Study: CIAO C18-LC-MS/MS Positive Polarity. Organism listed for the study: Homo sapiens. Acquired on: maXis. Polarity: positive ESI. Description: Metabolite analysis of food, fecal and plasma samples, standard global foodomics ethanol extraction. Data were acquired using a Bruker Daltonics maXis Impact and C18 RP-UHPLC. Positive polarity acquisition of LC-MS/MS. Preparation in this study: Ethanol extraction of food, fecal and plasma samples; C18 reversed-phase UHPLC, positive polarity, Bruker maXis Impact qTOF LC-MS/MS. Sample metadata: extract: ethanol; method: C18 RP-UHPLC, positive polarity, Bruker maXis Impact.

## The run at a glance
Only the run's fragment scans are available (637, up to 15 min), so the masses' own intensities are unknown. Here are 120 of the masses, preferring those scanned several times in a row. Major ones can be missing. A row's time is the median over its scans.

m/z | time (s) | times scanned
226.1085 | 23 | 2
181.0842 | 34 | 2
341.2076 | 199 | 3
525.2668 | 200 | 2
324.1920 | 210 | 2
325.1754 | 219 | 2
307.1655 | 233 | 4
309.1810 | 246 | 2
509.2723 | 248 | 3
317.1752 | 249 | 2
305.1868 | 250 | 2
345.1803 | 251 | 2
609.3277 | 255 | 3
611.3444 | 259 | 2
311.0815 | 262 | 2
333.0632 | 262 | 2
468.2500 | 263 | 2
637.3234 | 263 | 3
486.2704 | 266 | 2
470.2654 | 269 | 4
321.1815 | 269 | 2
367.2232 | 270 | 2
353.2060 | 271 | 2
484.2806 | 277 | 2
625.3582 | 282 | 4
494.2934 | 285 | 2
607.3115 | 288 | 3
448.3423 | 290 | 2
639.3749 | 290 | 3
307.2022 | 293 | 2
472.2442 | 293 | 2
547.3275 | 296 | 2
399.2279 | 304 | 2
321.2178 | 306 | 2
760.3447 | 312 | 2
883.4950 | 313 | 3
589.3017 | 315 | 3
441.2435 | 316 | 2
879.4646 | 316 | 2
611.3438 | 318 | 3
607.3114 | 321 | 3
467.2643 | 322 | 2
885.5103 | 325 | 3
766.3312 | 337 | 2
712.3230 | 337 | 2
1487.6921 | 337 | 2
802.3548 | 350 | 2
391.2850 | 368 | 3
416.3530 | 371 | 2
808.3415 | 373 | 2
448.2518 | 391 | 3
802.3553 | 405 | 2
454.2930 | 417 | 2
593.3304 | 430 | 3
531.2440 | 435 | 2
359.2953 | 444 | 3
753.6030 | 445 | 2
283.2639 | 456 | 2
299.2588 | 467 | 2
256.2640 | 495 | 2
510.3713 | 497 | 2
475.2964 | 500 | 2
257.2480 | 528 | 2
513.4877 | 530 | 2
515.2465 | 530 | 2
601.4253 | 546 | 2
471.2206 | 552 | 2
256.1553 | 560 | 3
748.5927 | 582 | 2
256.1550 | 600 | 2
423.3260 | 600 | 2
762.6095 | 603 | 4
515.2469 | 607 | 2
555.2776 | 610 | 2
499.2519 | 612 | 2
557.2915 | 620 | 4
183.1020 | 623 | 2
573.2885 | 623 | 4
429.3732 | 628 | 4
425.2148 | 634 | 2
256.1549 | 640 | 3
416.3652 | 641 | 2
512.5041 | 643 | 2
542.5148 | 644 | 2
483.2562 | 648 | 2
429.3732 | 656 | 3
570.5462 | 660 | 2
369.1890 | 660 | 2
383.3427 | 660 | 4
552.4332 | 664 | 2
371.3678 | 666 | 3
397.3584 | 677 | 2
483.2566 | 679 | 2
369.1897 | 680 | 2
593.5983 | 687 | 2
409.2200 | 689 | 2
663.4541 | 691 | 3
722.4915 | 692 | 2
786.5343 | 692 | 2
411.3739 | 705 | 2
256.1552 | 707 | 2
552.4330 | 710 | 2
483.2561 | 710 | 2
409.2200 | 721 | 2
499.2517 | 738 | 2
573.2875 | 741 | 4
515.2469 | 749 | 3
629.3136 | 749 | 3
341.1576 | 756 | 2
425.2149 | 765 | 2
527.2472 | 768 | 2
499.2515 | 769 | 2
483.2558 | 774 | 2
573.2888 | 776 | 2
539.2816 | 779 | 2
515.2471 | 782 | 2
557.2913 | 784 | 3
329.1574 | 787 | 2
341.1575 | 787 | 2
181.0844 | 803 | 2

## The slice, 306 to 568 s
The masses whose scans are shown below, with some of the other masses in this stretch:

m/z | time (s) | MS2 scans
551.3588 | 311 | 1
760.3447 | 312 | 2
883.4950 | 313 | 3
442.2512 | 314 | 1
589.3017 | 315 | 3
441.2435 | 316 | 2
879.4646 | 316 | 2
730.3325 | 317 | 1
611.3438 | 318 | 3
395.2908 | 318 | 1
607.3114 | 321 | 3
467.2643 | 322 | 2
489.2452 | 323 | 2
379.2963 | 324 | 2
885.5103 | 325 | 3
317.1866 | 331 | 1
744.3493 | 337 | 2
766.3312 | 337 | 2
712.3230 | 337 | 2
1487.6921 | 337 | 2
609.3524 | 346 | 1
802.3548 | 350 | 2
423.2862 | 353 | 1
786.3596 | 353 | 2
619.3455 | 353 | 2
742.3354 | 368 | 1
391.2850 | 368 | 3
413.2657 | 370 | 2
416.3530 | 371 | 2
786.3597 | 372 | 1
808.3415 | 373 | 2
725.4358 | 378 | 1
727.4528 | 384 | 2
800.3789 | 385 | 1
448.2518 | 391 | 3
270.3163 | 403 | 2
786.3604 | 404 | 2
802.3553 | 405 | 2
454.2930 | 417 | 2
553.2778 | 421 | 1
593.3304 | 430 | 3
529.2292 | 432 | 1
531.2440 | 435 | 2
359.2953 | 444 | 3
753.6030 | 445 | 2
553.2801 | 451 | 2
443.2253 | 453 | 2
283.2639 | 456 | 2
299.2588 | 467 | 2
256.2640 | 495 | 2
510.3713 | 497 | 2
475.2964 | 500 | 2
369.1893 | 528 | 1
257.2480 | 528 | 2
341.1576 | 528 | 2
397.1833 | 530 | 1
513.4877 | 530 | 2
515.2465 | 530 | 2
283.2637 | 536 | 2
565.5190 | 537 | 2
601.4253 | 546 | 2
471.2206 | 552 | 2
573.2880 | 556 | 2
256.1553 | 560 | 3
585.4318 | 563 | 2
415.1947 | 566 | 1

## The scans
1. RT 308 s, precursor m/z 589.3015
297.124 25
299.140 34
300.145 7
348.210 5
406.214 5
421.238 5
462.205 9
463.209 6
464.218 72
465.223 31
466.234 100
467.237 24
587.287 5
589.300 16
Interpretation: Likely formula C33H40N4O6 ([M+H]+, ion C33H41N4O6+). Class: Tetrapyrroles and derivatives.
Fragment ions:
297.124 C17H17N2O3+
299.140 C17H19N2O3+
406.214 C24H28N3O3+
462.205 C26H28N3O5+
464.218 C26H30N3O5+
466.234 C26H32N3O5+
589.300 precursor

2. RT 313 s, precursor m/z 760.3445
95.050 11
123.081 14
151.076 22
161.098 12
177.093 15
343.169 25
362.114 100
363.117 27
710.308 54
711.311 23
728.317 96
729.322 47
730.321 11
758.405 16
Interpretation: Likely formula C41H49N3O11 ([M+H]+, ion C41H50N3O11+). Class: Macrolactams.
Fragment ions:
95.050 C6H7O+
151.076 C9H11O2+
362.114 C20H16N3O4+
710.308 C40H44N3O9+
728.317 C40H46N3O10+

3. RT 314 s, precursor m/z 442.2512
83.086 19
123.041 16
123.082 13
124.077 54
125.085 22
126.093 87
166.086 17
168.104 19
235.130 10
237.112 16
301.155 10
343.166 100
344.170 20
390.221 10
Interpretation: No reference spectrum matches. No confident formula. By mass alone: 126.093 C7H12NO+, 124.077 C7H10NO+, 83.086 C6H11+.

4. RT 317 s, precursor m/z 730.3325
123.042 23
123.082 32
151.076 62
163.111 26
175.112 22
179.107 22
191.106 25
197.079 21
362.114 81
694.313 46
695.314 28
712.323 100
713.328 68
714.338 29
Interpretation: Likely formula C40H47N3O10 ([M+H]+, ion C40H48N3O10+). Class: Macrolactams.
Ranked candidates for C40H47N3O10 [M+H]+:
CC1=CC=CC(C)C(O)C(C)C(O)C(C)C(O)C(C)C(O)C=COC2(C)Oc3c(C)c(O)c4c(O)c(c5c(nc6cc(C)ccn65)c4c3C2=O)NC1=O (in silico): 0.13
COC1C=COC2(C)Oc3cc(O)c4c(O)c(c5c(nc6cc(C)ccn65)c4c3C2=O)NC(=O)C(C)=CC=CC(C)C(O)C(C)C(O)C(C)C(O)C1C: 0.11
COC1C=COC2(C)Oc3c(C)c(O)c4c(O)c(c5c(nc6ccccn65)c4c3C2=O)NC(=O)C(C)=CC=CC(C)C(O)C(C)C(O)C(C)C(O)C1C: 0.07
not listed: 0.69
Fragment ions:
151.076 C9H11O2+
163.111 C9H13N3+•
175.112 C12H15O+
179.107 C11H15O2+
191.106 C12H15O2+
362.114 C20H16N3O4+
694.313 C40H44N3O8+
712.323 C40H46N3O9+
713.328 C40H47N3O9+•

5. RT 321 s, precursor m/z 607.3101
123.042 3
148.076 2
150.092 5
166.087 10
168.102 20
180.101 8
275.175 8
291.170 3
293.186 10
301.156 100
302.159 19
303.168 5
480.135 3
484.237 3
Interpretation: The ion is C33H43N4O7+. Class: Tetrapyrroles and derivatives.
Fragment ions:
150.092 C9H12NO+
166.087 C9H12NO2+
168.102 C9H14NO2+
275.175 C16H23N2O2+
293.186 C16H25N2O3+
301.156 C17H21N2O3+
303.168 C12H23N4O5+

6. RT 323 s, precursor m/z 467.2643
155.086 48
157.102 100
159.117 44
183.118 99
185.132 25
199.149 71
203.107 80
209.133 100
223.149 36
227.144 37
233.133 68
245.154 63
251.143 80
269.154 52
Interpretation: Likely formula C25H38O8 ([M+H]+, ion C25H39O8+).
Fragment ions:
155.086 C12H11+
157.102 C12H13+
159.117 C12H15+
183.118 C14H15+
199.149 C15H19+
203.107 C13H15O2+
209.133 C16H17+
223.149 C17H19+
227.144 C16H19O+
233.133 C18H17+
245.154 C16H21O2+
251.143 C18H19O+

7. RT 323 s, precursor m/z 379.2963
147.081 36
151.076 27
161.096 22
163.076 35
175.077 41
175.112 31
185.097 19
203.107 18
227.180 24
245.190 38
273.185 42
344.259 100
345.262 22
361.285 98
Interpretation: Likely formula C22H38N2O3 ([M+H]+, ion C22H39N2O3+).
Fragment ions:
147.081 C10H11O+
151.076 C9H11O2+
161.096 C11H13O+
163.076 C10H11O2+
175.077 C11H11O2+
175.112 C12H15O+
185.097 C13H13O+
203.107 C13H15O2+
245.190 C17H25O+
344.259 C22H34NO2+
361.285 C22H37N2O2+

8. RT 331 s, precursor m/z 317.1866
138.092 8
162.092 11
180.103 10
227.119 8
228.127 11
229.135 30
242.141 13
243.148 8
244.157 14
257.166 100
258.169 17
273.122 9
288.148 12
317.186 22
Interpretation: Likely formula C18H24N2O3 ([M+H]+, ion C18H25N2O3+).
Fragment ions:
138.092 C8H12NO+
162.092 C10H12NO+
180.103 C10H14NO2+
227.119 C14H15N2O+
228.127 C14H16N2O+•
229.135 C14H17N2O+
242.141 C15H18N2O+•
244.157 C15H20N2O+•
257.166 C16H21N2O+
288.148 C16H20N2O3+•
317.186 precursor

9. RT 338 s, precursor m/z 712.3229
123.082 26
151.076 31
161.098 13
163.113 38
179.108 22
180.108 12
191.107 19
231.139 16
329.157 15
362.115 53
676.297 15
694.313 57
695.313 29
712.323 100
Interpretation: Likely formula C40H45N3O9 ([M+H]+, ion C40H46N3O9+). Class: Macrolactams.
Fragment ions:
151.076 C9H11O2+
161.098 C11H13O+
163.113 C11H15O+
179.108 C11H15O2+
191.107 C12H15O2+
231.139 C15H19O2+
362.115 C20H16N3O4+
694.313 C40H44N3O8+
712.323 precursor

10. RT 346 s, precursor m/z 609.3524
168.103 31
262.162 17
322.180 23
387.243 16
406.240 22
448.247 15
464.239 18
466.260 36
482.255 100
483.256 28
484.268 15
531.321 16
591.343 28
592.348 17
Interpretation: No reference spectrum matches. Formula candidates: C28H54N2O10P+ 0.19; C33H50N2NaO7+ 0.09. Neutral losses: H2O to 591.343.

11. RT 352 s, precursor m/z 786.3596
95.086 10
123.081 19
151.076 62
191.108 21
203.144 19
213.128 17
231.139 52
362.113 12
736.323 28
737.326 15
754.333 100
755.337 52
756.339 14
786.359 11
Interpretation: Likely formula C43H51N3O11 ([M+H]+, ion C43H52N3O11+).
Fragment ions:
95.086 C7H11+
151.076 C9H11O2+
191.108 C12H15O2+
203.144 C14H19O+
213.128 C15H17O+
231.139 C15H19O2+
362.113 C20H16N3O4+
736.323 C42H46N3O9+
754.333 C42H48N3O10+
786.359 precursor

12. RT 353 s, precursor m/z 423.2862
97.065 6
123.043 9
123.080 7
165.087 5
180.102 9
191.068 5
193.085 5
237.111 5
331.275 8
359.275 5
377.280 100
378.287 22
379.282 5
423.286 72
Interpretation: Best ion formula, uncertain: C23H39N2O5+.
Ranked candidates for C23H38N2O5 [M+H]+:
CCC1CCCCCCOc2ccnc(c2)CC(O)(C(=O)O)C(N)COCCCC1: 0.11
not listed: 0.89
Fragment ions:
97.065 C6H9O+
165.087 C5H13N2O4+
180.102 C10H14NO2+
191.068 C6H11N2O5+
193.085 C11H13O3+
331.275 C21H35N2O+
377.280 C22H37N2O3+
378.287 C22H38N2O3+•
423.286 precursor

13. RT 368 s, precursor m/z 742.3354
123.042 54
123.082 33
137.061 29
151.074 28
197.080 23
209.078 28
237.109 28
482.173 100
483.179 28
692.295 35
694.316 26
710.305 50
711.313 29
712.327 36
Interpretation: Best ion formula, uncertain: C41H48N3O10+.
Ranked candidates for C41H47N3O10 [M+H]+:
COC1C=COC2(C)Oc3c(C)c(O)c4c(O)c(c5c(nc6cc(C)ccn65)c4c3C2=O)NC(=O)C(C)=CC=CC(C)C(O)C(C)C(O)C(C)C(=O)C1C: 0.21
not listed: 0.79
Fragment ions:
151.074 C7H9N3O+•
482.173 C28H24N3O5+
692.295 C40H42N3O8+
694.316 C40H44N3O8+
711.313 C40H45N3O9+•
712.327 C40H46N3O9+

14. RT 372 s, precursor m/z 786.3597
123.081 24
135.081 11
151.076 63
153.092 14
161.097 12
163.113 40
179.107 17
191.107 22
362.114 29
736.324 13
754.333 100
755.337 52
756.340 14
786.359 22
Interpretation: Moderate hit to Rifaximin, COC1C=COC2(C)Oc3c(C)c(O)c4c(O)c(c5c(nc6cc(C)ccn65)c4c3C2=O)NC(=O)C(C)=CC=CC(C)C(O)C(C)C(O)C(C)C(OC(C)=O)C1C; C43H51N3O11 as [M+H]+. The formula is firmer than the structure. (Phenylpropanoids and polyketides / Macrolactams).
Fragment ions:
135.081 C9H11O+
151.076 C9H11O2+
153.092 C9H13O2+
161.097 C11H13O+
163.113 C11H15O+
179.107 C11H15O2+
191.107 C12H15O2+
362.114 C20H16N3O4+
736.324 C42H46N3O9+
754.333 C42H48N3O10+
786.359 precursor

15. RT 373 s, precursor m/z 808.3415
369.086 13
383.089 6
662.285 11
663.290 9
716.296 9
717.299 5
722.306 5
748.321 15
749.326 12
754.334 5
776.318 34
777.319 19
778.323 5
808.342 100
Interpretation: Comes out with scan 14, and together they fit one molecule, C43H51N3O11, as [M+H]+ there and [M+Na]+ here. [M+Na]+ of C43H51N3O11. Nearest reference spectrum Rifaximin, COC1C=COC2(C)Oc3c(C)c(O)c4c(O)c(c5c(nc6cc(C)ccn65)c4c3C2=O)NC(=O)C(C)=CC=CC(C)C(O)C(C)C(O)C(C)C(OC(C)=O)C1C; the fit is partial, so an isomer is as likely. Class: Macrolactams.
Fragment ions:
662.285 C37H41N3NaO7+
748.321 C41H47N3NaO9+
749.326 C41H48N3NaO9+•
776.318 C42H47N3NaO10+
808.342 precursor

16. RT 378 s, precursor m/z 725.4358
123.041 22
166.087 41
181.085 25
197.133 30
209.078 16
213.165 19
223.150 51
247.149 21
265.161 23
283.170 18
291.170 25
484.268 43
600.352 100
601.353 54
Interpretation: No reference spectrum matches. No confident formula.

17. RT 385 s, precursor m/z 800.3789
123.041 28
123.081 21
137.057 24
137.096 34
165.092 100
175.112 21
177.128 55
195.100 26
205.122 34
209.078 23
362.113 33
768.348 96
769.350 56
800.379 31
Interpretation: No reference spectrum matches. No confident formula.

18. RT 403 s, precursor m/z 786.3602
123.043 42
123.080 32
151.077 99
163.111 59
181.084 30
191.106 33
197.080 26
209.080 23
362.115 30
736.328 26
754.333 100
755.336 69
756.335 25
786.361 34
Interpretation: Rifaximin, COC1C=COC2(C)Oc3c(C)c(O)c4c(O)c(c5c(nc6cc(C)ccn65)c4c3C2=O)NC(=O)C(C)=CC=CC(C)C(O)C(C)C(O)C(C)C(OC(C)=O)C1C or a close isomer (C43H51N3O11, [M+H]+).
Ranked candidates for C43H51N3O11 [M+H]+:
Rifaximin, COC1C=COC2(C)Oc3c(C)c(O)c4c(O)c(c5c(nc6cc(C)ccn65)c4c3C2=O)NC(=O)C(C)=CC=CC(C)C(O)C(C)C(O)C(C)C(OC(C)=O)C1C: 0.46
COC1C=COC2(C)Oc3c(C)c(O)c4c(c3C2=O)C(N)=C(Nc2ccccc2)C(=NC(=O)C(C)=CC=CC(C)C(O)C(C)C(O)C(C)C(OC(C)=O)C1C)C4=O: 0.13
CCc1ccn2c(c1)nc1c3c4c5cc(O)c3c(O)c(c12)NC(=O)C(C)=CC=CC(C)C(O)C(C)C(O)C(C)C(OC(C)=O)C(C)C(OC)C=COC(C)(O5)C4=O: 0.04
not listed: 0.37
Fragment ions:
151.077 C9H11O2+
163.111 C9H13N3+•
191.106 C10H13N3O+•
362.115 C20H16N3O4+
736.328 C42H46N3O9+
754.333 C42H48N3O10+
786.361 precursor

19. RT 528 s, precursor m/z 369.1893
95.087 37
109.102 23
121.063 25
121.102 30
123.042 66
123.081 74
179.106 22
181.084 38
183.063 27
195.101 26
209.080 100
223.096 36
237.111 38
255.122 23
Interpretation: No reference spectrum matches. Formula candidates: C17H30NaO7+ 0.08. By mass alone: 121.102 C9H13+, 109.102 C8H13+, 95.087 C7H11+.

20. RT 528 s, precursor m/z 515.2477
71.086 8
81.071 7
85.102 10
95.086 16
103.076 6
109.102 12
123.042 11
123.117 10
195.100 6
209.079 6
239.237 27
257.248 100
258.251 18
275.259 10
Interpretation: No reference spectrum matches. No confident formula. By mass alone: 123.117 C9H15+, 109.102 C8H13+, 103.076 C5H11O2+, 95.086 C7H11+, 85.102 C6H13+, 81.071 C6H9+, 71.086 C5H11+.

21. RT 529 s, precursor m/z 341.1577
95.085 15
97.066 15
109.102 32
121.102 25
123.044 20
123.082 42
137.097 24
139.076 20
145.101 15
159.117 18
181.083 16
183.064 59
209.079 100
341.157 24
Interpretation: Best ion formula, uncertain: C15H26NaO7+. The call may need more than this one scan.
Fragment ions:
95.085 C7H11+
97.066 C6H9O+
109.102 C8H13+
121.102 C9H13+
137.097 C9H13O+
139.076 C8H11O2+
145.101 C11H13+
159.117 C12H15+
183.064 C7H12NaO4+
341.157 precursor

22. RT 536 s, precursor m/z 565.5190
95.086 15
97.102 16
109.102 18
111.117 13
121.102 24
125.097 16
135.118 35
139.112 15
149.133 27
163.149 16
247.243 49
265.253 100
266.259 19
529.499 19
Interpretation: The ion is C36H69O4+. Class: Fatty Acyls.
Fragment ions:
95.086 C7H11+
97.102 C7H13+
109.102 C8H13+
111.117 C8H15+
121.102 C9H13+
125.097 C8H13O+
135.118 C10H15+
139.112 C9H15O+
149.133 C11H17+
163.149 C12H19+
247.243 C18H31+
265.253 C18H33O+
529.499 C36H65O2+

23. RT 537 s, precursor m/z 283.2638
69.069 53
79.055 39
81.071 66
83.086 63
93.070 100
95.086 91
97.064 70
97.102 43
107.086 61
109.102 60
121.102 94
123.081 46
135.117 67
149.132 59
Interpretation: Likely formula C18H34O2 ([M+H]+, ion C18H35O2+).
Fragment ions:
69.069 C5H9+
79.055 C6H7+
81.071 C6H9+
83.086 C6H11+
93.070 C7H9+
95.086 C7H11+
97.064 C6H9O+
97.102 C7H13+
107.086 C8H11+
109.102 C8H13+
121.102 C9H13+
135.117 C10H15+

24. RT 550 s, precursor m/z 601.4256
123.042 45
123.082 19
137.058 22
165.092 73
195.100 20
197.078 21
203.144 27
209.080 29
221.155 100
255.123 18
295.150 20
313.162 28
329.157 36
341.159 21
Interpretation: Best ion formula, uncertain: C40H57O4+. Class: Prenol lipids.
Ranked candidates for C40H56O4 [M+H]+:
9'-cis-neoxanthin, CC(C=C=C1C(C)(C)CC(O)CC1(C)O)=CC=CC(C)=CC=CC=C(C)C=CC=C(C)C=CC12OC1(C)CC(O)CC2(C)C: 0.25
not listed: 0.75
Fragment ions:
165.092 C10H13O2+
203.144 C14H19O+
221.155 C14H21O2+
295.150 C23H19+
313.162 C23H21O+
329.157 C23H21O2+

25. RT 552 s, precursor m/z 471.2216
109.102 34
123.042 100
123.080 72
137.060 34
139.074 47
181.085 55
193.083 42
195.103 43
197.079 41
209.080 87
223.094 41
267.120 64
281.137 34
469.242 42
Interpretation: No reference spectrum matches. No confident formula. By mass alone: 109.102 C8H13+.

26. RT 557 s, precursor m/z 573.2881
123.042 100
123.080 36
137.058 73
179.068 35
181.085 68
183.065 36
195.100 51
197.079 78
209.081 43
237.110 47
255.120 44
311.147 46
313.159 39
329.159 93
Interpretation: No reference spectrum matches. Formula candidates: C26H46NaO12+ 0.13.

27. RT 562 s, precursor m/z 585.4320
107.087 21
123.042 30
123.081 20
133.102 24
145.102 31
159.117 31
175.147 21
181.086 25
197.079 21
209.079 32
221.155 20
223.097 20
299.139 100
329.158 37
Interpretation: Best ion formula, uncertain: C40H57O3+.

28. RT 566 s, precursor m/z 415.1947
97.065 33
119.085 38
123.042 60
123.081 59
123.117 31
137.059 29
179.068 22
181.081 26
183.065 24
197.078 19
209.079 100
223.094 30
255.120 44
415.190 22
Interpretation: Best ion formula, uncertain: C18H32NaO9+. Another ion of the same compound would help confirm this.
Fragment ions:
97.065 C6H9O+
119.085 C9H11+
123.117 C9H15+
179.068 C8H12NaO3+
223.094 C10H16NaO4+

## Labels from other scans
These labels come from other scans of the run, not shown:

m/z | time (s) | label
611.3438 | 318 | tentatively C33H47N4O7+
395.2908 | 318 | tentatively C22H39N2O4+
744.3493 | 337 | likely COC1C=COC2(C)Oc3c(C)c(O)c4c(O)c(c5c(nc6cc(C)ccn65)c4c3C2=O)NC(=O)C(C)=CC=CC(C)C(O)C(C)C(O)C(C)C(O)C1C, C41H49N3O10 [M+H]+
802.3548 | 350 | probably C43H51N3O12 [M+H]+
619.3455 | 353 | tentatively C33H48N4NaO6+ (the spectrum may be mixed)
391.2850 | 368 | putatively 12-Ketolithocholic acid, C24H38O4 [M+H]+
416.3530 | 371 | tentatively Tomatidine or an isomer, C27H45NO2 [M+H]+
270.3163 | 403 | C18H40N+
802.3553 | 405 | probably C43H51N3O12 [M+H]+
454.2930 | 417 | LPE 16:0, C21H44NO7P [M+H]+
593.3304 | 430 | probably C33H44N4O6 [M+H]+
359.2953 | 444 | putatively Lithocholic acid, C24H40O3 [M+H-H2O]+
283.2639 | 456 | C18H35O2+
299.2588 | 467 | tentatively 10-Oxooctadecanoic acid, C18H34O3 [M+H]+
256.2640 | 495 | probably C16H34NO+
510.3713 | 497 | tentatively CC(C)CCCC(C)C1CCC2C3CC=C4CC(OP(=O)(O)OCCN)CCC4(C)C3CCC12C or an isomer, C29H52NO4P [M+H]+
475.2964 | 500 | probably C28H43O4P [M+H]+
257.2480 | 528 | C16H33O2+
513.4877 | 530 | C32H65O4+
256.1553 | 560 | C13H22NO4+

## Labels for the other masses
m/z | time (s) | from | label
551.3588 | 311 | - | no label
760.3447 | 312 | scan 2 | probably C41H49N3O11 [M+H]+
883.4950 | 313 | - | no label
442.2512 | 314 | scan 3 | no label
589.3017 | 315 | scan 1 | probably C33H40N4O6 [M+H]+
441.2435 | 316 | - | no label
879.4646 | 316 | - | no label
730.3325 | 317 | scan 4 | probably C40H47N3O10 [M+H]+
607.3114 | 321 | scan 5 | C33H43N4O7+
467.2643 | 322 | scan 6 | probably C25H38O8 [M+H]+
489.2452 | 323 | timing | probably [M+Na]+ of the molecule that gives 467.2643 (C25H38O8)
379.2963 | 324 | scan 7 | probably C22H38N2O3 [M+H]+
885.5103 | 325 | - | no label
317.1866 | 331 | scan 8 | probably C18H24N2O3 [M+H]+
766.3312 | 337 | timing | probably [M+Na]+ of the molecule that gives 744.3493 (C41H49N3O10)
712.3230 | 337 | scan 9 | probably C40H45N3O9 [M+H]+
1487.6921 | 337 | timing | probably [2M+H]+ of the molecule that gives 744.3493 (C41H49N3O10)
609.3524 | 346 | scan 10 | no label
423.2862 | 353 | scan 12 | tentatively C23H39N2O5+
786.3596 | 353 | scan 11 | probably C43H51N3O11 [M+H]+
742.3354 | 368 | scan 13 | tentatively C41H48N3O10+
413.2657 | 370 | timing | probably [M+Na]+ of the molecule that gives 391.2850 (putatively 12-Ketolithocholic acid)
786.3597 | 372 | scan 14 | tentatively Rifaximin or an isomer, C43H51N3O11 [M+H]+
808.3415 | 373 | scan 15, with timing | probably [M+Na]+ of the molecule that gives 786.3597 (tentatively Rifaximin or an isomer)
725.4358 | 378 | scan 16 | no label
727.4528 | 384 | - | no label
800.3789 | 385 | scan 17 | no label
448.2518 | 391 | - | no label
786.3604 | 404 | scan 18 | Rifaximin or an isomer, C43H51N3O11 [M+H]+
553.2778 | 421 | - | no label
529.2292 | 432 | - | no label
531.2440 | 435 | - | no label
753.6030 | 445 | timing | probably [2M+H]+ of the molecule that gives 359.2953 (putatively Lithocholic acid)
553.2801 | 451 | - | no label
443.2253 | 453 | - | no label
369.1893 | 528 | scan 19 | no label
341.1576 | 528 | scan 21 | tentatively C15H26NaO7+
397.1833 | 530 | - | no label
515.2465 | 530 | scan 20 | no label
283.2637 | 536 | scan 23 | probably C18H34O2 [M+H]+
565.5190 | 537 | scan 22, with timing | probably [2M+H]+ of the molecule that gives 283.2637 (C18H34O2)
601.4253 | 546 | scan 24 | tentatively C40H57O4+
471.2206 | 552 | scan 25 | no label
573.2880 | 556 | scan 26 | no label
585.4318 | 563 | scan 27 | tentatively C40H57O3+
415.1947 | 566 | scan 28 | tentatively C18H32NaO9+

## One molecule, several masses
- At 322 s, 2 masses probably come from one molecule, C25H38O8: 467.2643 [M+H]+ and 489.2452 [M+Na]+.
- At 337 s, 3 masses probably come from one molecule, likely COC1C=COC2(C)Oc3c(C)c(O)c4c(O)c(c5c(nc6cc(C)ccn65)c4c3C2=O)NC(=O)C(C)=CC=CC(C)C(O)C(C)C(O)C(C)C(O)C1C (C41H49N3O10): 744.3493 [M+H]+, 766.3312 [M+Na]+ and 1487.6921 [2M+H]+.
- At 368 s, 2 masses probably come from one molecule, putatively 12-Ketolithocholic acid (C24H38O4): 391.2850 [M+H]+ and 413.2657 [M+Na]+.
- At 372 s, 2 masses probably come from one molecule, tentatively Rifaximin or an isomer (C43H51N3O11): 786.3597 [M+H]+ and 808.3415 [M+Na]+.
- At 444 s, 2 masses probably come from one molecule, putatively Lithocholic acid (C24H40O3): 359.2953 [M+H-H2O]+ and 753.6030 [2M+H]+.
- At 536 s, 2 masses probably come from one molecule, C18H34O2: 283.2637 [M+H]+ and 565.5190 [2M+H]+.